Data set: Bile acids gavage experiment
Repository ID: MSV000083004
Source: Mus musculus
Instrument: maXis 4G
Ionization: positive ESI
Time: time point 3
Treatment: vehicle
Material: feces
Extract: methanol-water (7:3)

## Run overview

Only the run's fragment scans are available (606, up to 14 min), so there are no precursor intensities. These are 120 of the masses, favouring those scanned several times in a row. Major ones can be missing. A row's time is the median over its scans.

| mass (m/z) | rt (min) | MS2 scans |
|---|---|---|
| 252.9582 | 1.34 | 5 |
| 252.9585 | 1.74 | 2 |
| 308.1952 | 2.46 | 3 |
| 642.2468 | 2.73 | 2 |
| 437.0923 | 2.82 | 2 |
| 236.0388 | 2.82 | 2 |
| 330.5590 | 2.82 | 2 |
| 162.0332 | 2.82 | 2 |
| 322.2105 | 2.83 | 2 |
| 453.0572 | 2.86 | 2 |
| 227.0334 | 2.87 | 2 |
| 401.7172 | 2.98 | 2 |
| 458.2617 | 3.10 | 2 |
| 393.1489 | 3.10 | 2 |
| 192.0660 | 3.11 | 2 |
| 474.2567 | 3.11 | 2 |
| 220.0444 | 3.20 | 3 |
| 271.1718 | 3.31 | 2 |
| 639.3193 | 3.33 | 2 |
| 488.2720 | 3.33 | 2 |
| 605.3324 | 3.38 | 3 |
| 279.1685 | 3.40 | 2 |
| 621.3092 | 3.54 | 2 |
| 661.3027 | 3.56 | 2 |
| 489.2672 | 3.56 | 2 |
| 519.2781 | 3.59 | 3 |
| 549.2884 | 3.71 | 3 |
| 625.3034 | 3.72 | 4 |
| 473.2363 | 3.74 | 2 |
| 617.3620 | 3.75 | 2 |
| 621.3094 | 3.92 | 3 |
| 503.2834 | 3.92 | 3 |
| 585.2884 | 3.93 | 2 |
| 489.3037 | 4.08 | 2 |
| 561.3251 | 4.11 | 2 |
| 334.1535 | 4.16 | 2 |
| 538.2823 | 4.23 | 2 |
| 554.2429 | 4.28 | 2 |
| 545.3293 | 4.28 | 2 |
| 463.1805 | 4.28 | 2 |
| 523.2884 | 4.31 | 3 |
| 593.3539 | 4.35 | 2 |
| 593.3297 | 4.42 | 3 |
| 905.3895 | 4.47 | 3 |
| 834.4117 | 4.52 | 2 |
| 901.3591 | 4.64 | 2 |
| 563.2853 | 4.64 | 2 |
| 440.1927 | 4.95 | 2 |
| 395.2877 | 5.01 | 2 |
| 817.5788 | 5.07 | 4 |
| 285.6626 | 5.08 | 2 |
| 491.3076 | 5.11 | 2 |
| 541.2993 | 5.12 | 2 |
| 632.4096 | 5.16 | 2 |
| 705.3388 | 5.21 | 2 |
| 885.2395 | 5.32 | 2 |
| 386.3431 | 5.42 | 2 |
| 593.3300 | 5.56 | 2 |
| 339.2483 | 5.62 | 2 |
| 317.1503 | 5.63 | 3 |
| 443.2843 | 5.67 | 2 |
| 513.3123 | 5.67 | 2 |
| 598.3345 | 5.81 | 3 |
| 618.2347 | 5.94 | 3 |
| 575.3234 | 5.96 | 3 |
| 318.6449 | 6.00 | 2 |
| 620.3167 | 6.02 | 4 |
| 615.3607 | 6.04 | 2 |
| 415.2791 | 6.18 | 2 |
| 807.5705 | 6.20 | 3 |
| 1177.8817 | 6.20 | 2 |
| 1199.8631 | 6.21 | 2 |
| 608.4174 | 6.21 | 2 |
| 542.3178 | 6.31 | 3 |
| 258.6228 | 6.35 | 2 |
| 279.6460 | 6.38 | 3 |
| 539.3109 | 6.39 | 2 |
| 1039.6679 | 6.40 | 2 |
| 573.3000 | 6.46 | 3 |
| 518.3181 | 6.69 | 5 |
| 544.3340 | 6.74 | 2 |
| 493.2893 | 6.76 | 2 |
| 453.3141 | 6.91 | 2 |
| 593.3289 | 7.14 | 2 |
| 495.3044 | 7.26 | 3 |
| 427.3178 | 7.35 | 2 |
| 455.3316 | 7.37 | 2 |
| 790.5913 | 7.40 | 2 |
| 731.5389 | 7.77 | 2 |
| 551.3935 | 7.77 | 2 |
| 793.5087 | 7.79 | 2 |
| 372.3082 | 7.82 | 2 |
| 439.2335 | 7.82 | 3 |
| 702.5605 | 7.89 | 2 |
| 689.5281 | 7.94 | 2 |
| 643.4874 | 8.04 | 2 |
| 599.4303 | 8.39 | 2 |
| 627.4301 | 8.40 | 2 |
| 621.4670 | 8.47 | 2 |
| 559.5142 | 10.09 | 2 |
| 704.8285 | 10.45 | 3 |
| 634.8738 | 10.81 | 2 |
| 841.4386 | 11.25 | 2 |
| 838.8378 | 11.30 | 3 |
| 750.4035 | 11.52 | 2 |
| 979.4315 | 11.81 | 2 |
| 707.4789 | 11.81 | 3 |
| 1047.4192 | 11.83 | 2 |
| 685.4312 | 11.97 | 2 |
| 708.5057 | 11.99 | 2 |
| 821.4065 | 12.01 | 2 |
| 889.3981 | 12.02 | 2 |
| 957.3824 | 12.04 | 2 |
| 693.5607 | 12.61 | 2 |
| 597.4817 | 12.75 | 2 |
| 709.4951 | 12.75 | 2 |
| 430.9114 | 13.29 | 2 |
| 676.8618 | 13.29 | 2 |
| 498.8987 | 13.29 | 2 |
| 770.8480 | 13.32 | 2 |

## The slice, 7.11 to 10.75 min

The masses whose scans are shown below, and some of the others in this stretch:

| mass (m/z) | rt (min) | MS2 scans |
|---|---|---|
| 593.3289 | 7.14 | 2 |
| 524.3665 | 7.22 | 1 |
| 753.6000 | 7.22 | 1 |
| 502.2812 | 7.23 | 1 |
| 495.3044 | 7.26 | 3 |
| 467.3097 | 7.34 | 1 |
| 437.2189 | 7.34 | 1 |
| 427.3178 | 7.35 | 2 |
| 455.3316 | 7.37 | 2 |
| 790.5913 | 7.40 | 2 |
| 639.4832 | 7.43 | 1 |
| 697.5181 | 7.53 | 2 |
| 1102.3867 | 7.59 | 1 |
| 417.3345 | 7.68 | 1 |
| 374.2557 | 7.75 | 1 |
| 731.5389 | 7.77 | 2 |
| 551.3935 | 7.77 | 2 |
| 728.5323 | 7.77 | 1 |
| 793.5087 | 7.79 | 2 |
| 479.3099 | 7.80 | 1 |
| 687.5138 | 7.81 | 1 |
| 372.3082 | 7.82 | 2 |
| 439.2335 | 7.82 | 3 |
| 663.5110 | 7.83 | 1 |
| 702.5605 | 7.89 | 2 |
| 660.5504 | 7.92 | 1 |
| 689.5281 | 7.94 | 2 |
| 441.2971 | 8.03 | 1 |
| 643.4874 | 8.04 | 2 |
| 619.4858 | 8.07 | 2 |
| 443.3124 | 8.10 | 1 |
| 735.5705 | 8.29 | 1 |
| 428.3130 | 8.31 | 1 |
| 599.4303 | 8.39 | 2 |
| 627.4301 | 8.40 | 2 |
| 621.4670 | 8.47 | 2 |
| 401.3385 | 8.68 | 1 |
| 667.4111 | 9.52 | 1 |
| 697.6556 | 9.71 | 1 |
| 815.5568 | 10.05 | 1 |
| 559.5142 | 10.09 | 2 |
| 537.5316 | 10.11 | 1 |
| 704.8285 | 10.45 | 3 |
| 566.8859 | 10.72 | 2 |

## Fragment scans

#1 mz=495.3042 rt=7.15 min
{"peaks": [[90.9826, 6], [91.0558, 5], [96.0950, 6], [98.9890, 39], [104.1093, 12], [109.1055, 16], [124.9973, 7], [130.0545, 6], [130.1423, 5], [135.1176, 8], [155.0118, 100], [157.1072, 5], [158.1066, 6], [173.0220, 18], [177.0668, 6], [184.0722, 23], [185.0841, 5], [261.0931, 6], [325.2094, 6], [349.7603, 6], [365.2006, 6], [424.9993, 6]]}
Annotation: Ion C24H48O8P+, likely [M+H]+ of C24H47O8P; structure open. This scan alone may not settle the call. (p = 0.87).
Annotated peaks:
- m/z 135.1176 C10H15+
- m/z 173.0220 C3H10O6P+
- m/z 177.0668 C7H14O3P+

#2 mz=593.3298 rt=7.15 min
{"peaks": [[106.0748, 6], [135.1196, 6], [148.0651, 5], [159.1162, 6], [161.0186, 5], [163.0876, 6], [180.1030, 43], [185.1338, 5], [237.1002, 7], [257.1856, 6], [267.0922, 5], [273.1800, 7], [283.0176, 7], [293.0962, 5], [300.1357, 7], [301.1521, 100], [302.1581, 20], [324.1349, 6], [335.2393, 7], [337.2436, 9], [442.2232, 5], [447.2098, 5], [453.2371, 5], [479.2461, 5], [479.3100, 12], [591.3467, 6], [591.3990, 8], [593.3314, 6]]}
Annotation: Ion C33H45N4O6+, likely [M+H]+ of C33H44N4O6; structure open. (p = 0.72). Likely class: Tetrapyrroles and derivatives.
Possible structures for C33H44N4O6 [M+H]+ (probability):
- Urobilinogen, CCC1=C(C)C(Cc2[nH]c(Cc3[nH]c(CC4NC(=O)C(C)=C4CC)c(C)c3CCC(=O)O)c(CCC(=O)O)c2C)NC1=O: 19%
- CCC1=C(C)C(Cc2[nH]c(Cc3[nH]c(CC4NC(=O)C(C)C4CC)c(C)c3CCC(=O)O)c(CCC(=O)O)c2C)=NC1=O: 5%
- CCC1=C(C)C(=Cc2[nH]c(Cc3[nH]c(CC4NC(=O)C(C)C4CC)c(C)c3CCC(=O)O)c(CCC(=O)O)c2C)NC1=O: 3%
- C=CC1=C(C)C(Cc2[nH]c(Cc3[nH]c(CC4NC(=O)C(C)C4CC)c(C)c3CCC(=O)O)c(CCC(=O)O)c2C)NC1=O: 3%
- CCC1=C(C)C(Cc2[nH]c(Cc3[nH]c(C=C4NC(O)C(C)C4CC)c(C)c3CCC(=O)O)c(CCC(=O)O)c2C)=NC1=O: 3%
- none of these: 67%
Annotated peaks:
- m/z 159.1162 C12H15+
- m/z 161.0186 C4H5N2O5+
- m/z 163.0876 C9H11N2O+
- m/z 180.1030 C10H14NO2+
- m/z 185.1338 C14H17+
- m/z 257.1856 C13H25N2O3+
- m/z 267.0922 C19H11N2+
- m/z 273.1800 C13H25N2O4+
- m/z 293.0962 C22H13O+
- m/z 300.1357 C16H18N3O3+
- m/z 301.1521 C12H21N4O5+
- m/z 324.1349 C18H18N3O3+
- m/z 335.2393 C24H31O+
- m/z 337.2436 C14H33N4O5+
- m/z 442.2232 C25H32NO6+
- m/z 447.2098 C30H27N2O2+
- m/z 453.2371 C26H33N2O5+
- m/z 593.3314 precursor

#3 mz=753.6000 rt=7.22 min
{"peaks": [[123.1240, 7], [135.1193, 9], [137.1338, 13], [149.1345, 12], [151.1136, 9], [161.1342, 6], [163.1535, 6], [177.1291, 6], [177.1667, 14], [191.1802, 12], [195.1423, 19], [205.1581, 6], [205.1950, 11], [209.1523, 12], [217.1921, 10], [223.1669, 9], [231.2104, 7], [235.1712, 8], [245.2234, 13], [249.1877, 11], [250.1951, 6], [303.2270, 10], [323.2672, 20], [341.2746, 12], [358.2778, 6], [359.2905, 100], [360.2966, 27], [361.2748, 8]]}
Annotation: Ion formula C48H81O6+; adduct and structure open. This scan alone may not settle the call. Some main peaks are unassigned, so the spectrum may be mixed.

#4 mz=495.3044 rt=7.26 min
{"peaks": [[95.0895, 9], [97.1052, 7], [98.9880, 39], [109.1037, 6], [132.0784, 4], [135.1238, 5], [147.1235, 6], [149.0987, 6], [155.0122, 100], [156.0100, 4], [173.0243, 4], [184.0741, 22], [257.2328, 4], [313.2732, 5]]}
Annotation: Ion C24H48O8P+, likely [M+H]+ of C24H47O8P; structure open. (p = 0.91). Likely class: Glycerophospholipids. This scan alone may not settle the call.
Annotated peaks:
- m/z 313.2732 C19H37O3+

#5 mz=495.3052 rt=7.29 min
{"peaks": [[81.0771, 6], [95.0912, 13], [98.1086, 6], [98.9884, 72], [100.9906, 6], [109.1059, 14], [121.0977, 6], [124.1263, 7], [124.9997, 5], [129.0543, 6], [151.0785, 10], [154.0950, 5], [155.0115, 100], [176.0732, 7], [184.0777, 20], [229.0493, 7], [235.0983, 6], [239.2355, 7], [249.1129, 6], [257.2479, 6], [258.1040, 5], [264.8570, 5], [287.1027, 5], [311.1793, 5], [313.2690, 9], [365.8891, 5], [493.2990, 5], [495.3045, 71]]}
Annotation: Best ion formula, uncertain: C29H44NaO5+. This ion alone may not settle the call.

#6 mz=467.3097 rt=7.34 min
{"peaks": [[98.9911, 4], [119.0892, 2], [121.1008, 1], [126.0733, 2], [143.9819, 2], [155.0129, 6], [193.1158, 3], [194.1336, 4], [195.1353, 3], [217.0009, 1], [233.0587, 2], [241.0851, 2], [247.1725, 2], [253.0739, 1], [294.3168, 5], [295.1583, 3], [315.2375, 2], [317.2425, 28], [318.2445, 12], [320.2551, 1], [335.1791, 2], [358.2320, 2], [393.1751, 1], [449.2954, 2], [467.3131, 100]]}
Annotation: Best ion formula, uncertain: C23H48O7P+. This scan alone may not settle the call.

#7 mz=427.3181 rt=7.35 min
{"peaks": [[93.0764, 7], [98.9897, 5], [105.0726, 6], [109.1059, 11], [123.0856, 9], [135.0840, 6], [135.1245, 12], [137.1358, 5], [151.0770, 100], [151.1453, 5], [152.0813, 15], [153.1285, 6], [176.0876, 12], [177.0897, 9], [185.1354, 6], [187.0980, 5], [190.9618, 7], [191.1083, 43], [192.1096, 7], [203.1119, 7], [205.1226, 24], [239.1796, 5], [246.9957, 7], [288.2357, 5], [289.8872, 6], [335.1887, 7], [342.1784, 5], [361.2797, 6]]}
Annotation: Ion formula C28H43O3+; adduct and structure open. Some main peaks are unassigned, so the spectrum may be mixed.

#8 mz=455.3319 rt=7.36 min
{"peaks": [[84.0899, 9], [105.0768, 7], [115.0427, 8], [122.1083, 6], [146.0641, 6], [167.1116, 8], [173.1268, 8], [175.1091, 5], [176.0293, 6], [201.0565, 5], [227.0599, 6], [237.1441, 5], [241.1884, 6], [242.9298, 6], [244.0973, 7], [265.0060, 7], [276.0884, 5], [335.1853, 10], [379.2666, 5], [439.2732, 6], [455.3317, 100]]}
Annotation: Best ion formula, uncertain: C24H48NaO6+. This scan alone may not settle the call.

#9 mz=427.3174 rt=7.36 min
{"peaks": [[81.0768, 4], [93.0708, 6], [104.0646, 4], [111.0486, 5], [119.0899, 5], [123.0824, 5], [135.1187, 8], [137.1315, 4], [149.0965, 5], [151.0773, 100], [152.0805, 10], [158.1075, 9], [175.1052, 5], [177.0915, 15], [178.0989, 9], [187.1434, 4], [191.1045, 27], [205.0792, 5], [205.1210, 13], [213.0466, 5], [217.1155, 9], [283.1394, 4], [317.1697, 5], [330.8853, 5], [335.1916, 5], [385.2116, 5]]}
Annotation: Ion formula C28H43O3+; adduct and structure open. This scan alone may not settle the call. Some main peaks are unassigned, so the spectrum may be mixed.

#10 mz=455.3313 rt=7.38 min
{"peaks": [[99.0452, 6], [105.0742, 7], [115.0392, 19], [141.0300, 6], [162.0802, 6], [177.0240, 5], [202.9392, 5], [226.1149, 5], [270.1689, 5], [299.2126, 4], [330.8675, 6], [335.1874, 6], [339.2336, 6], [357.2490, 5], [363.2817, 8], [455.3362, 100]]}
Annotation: Ion formula C24H48NaO6+; adduct and structure open. This scan alone may not settle the call.

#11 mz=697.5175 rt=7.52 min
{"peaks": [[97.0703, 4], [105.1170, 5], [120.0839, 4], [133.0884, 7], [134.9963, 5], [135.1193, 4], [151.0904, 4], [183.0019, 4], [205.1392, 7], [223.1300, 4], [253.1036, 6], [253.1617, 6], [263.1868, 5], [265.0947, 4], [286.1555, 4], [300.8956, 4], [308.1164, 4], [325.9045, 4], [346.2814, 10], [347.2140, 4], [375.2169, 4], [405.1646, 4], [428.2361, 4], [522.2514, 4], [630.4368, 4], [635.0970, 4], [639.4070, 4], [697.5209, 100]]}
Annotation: Best ion formula, uncertain: C37H75N2NaO6P+. This ion alone may not settle the call.

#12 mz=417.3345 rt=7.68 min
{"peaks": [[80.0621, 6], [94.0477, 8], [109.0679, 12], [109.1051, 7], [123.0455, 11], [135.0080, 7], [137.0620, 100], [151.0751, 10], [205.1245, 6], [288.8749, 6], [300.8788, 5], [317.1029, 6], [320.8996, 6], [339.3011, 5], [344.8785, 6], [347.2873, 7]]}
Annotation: Best ion formula, uncertain: C27H45O3+. Some main peaks are unassigned, so the spectrum may be mixed.

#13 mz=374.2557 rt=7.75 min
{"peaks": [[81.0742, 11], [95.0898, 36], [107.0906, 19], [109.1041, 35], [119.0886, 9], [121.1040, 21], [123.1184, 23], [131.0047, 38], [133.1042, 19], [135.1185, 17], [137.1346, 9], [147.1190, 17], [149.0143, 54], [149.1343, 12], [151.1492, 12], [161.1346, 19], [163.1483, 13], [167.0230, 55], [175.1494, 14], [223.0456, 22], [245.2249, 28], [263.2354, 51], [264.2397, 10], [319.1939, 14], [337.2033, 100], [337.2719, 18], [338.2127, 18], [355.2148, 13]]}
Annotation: By mass alone: 163.1483 C12H19+, 151.1492 C11H19+. Formula: undetermined. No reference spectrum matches.

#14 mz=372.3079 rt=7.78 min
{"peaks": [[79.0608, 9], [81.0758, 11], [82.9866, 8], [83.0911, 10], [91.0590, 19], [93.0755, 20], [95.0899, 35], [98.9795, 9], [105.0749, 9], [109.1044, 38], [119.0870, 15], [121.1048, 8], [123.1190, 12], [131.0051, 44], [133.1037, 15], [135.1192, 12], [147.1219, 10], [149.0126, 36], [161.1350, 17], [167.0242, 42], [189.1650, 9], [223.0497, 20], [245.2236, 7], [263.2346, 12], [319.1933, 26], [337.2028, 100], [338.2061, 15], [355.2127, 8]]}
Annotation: Ion formula C21H42NO4+; adduct and structure open. Some main peaks are unassigned, so the spectrum may be mixed.

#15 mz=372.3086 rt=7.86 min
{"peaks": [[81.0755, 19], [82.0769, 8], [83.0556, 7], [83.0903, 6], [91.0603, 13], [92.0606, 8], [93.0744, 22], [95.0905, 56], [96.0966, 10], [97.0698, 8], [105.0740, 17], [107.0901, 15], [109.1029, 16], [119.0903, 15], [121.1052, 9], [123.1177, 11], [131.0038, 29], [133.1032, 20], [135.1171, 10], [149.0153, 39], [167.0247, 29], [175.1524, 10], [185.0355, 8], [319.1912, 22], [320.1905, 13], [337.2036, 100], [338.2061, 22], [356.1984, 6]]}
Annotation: Ion formula C21H42NO4+; adduct and structure open. Some main peaks are unassigned, so the spectrum may be mixed.

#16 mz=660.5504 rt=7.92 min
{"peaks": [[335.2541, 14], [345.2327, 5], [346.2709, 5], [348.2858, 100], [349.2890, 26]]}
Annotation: Best ion formula, uncertain: C41H74NO5+.

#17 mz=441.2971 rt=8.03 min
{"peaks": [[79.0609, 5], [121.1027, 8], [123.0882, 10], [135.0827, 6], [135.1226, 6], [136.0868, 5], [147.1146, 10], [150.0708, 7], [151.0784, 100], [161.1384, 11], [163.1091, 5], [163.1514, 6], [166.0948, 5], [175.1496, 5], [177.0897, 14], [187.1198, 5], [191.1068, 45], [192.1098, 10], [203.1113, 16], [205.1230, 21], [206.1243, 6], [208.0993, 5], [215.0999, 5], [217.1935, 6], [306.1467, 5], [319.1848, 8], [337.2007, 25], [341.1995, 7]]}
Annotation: Best ion formula, uncertain: C28H41O4+. Some main peaks are unassigned, so the spectrum may be mixed.

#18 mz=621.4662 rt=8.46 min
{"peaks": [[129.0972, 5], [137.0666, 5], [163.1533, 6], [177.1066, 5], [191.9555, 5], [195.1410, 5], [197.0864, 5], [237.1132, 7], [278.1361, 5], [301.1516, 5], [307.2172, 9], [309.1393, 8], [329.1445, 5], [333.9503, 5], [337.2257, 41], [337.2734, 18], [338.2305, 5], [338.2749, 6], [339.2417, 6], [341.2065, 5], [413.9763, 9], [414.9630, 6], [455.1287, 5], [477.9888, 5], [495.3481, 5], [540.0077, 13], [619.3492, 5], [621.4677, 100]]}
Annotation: Best ion formula, uncertain: C35H66NaO7+. This scan alone may not settle the call.

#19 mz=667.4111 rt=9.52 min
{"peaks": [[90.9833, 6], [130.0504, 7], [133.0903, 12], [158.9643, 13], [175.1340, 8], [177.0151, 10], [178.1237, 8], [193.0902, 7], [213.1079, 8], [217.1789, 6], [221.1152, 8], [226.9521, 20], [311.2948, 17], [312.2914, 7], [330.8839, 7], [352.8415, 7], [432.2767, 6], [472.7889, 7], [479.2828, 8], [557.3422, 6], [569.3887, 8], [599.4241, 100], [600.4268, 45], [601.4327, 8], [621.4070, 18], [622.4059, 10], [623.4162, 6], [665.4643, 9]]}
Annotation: Neutral losses: CH2O2 to 621.4070. By mass alone: 130.0504 C5H8NO3+. Formula: undetermined. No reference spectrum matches.

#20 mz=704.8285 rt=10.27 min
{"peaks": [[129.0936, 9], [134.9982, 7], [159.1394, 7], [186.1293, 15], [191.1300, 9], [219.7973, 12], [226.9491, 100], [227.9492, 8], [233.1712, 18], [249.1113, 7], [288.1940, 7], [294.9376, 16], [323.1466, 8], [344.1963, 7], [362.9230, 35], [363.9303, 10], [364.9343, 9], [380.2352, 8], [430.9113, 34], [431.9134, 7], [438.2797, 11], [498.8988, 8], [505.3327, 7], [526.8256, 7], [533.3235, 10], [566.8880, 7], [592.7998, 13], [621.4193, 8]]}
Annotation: By mass alone: 159.1394 C9H19O2+. Formula: undetermined. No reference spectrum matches.

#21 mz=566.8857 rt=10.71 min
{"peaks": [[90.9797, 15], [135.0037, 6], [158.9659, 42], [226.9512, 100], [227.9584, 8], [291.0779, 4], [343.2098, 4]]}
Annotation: Reads as salt cluster ion. (p = 0.80)

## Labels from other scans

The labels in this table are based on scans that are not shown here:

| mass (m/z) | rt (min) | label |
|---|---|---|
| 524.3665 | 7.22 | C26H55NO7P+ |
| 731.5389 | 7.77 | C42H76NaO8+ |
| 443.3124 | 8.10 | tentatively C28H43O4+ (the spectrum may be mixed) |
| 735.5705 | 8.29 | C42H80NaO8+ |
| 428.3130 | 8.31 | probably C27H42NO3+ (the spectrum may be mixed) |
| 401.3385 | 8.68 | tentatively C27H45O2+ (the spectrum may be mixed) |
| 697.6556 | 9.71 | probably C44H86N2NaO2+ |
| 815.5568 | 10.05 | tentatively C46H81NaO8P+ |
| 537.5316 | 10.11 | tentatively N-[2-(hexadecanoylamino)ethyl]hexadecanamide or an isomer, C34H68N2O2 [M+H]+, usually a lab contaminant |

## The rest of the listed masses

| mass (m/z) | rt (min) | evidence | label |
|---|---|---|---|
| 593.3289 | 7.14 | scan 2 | probably C33H44N4O6 [M+H]+ |
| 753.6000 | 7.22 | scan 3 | probably C48H81O6+ (the spectrum may be mixed) |
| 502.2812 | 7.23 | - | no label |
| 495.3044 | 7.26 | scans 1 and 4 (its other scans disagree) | probably C24H47O8P [M+H]+ |
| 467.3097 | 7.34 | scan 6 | tentatively C23H48O7P+ |
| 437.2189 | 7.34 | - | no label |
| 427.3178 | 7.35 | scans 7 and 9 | probably C28H43O3+ (the spectrum may be mixed) |
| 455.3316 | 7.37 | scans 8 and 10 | tentatively C24H48NaO6+ |
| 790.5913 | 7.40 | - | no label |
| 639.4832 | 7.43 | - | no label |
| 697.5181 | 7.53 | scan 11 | tentatively C37H75N2NaO6P+ |
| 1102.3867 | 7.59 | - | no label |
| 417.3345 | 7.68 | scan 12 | tentatively C27H45O3+ (the spectrum may be mixed) |
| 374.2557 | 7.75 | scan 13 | no label |
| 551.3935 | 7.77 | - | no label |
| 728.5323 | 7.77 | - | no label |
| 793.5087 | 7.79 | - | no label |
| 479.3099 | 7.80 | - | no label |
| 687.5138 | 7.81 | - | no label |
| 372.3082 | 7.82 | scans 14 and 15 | probably C21H42NO4+ (the spectrum may be mixed) |
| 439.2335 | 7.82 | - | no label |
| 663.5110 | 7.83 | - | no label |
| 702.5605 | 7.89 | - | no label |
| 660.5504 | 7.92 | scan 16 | tentatively C41H74NO5+ |
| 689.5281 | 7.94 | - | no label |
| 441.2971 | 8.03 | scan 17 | tentatively C28H41O4+ (the spectrum may be mixed) |
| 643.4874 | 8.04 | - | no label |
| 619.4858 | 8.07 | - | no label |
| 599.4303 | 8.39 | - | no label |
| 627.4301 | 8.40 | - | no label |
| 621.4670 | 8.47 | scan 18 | tentatively C35H66NaO7+ |
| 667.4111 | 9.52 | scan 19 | no label |
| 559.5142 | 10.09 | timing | probably [M+Na]+ of the molecule that gives 537.5316 (tentatively N-[2-(hexadecanoylamino)ethyl]hexadecanamide or an isomer), usually a lab contaminant |
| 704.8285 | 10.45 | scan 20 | no label |
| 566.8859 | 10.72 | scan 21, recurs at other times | probably a salt cluster ion (perhaps background, or a peak's tail) |

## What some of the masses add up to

- At 10.11 min, 2 masses probably come from one molecule, tentatively N-[2-(hexadecanoylamino)ethyl]hexadecanamide or an isomer (C34H68N2O2), usually a lab contaminant: 537.5316 [M+H]+ and 559.5142 [M+Na]+.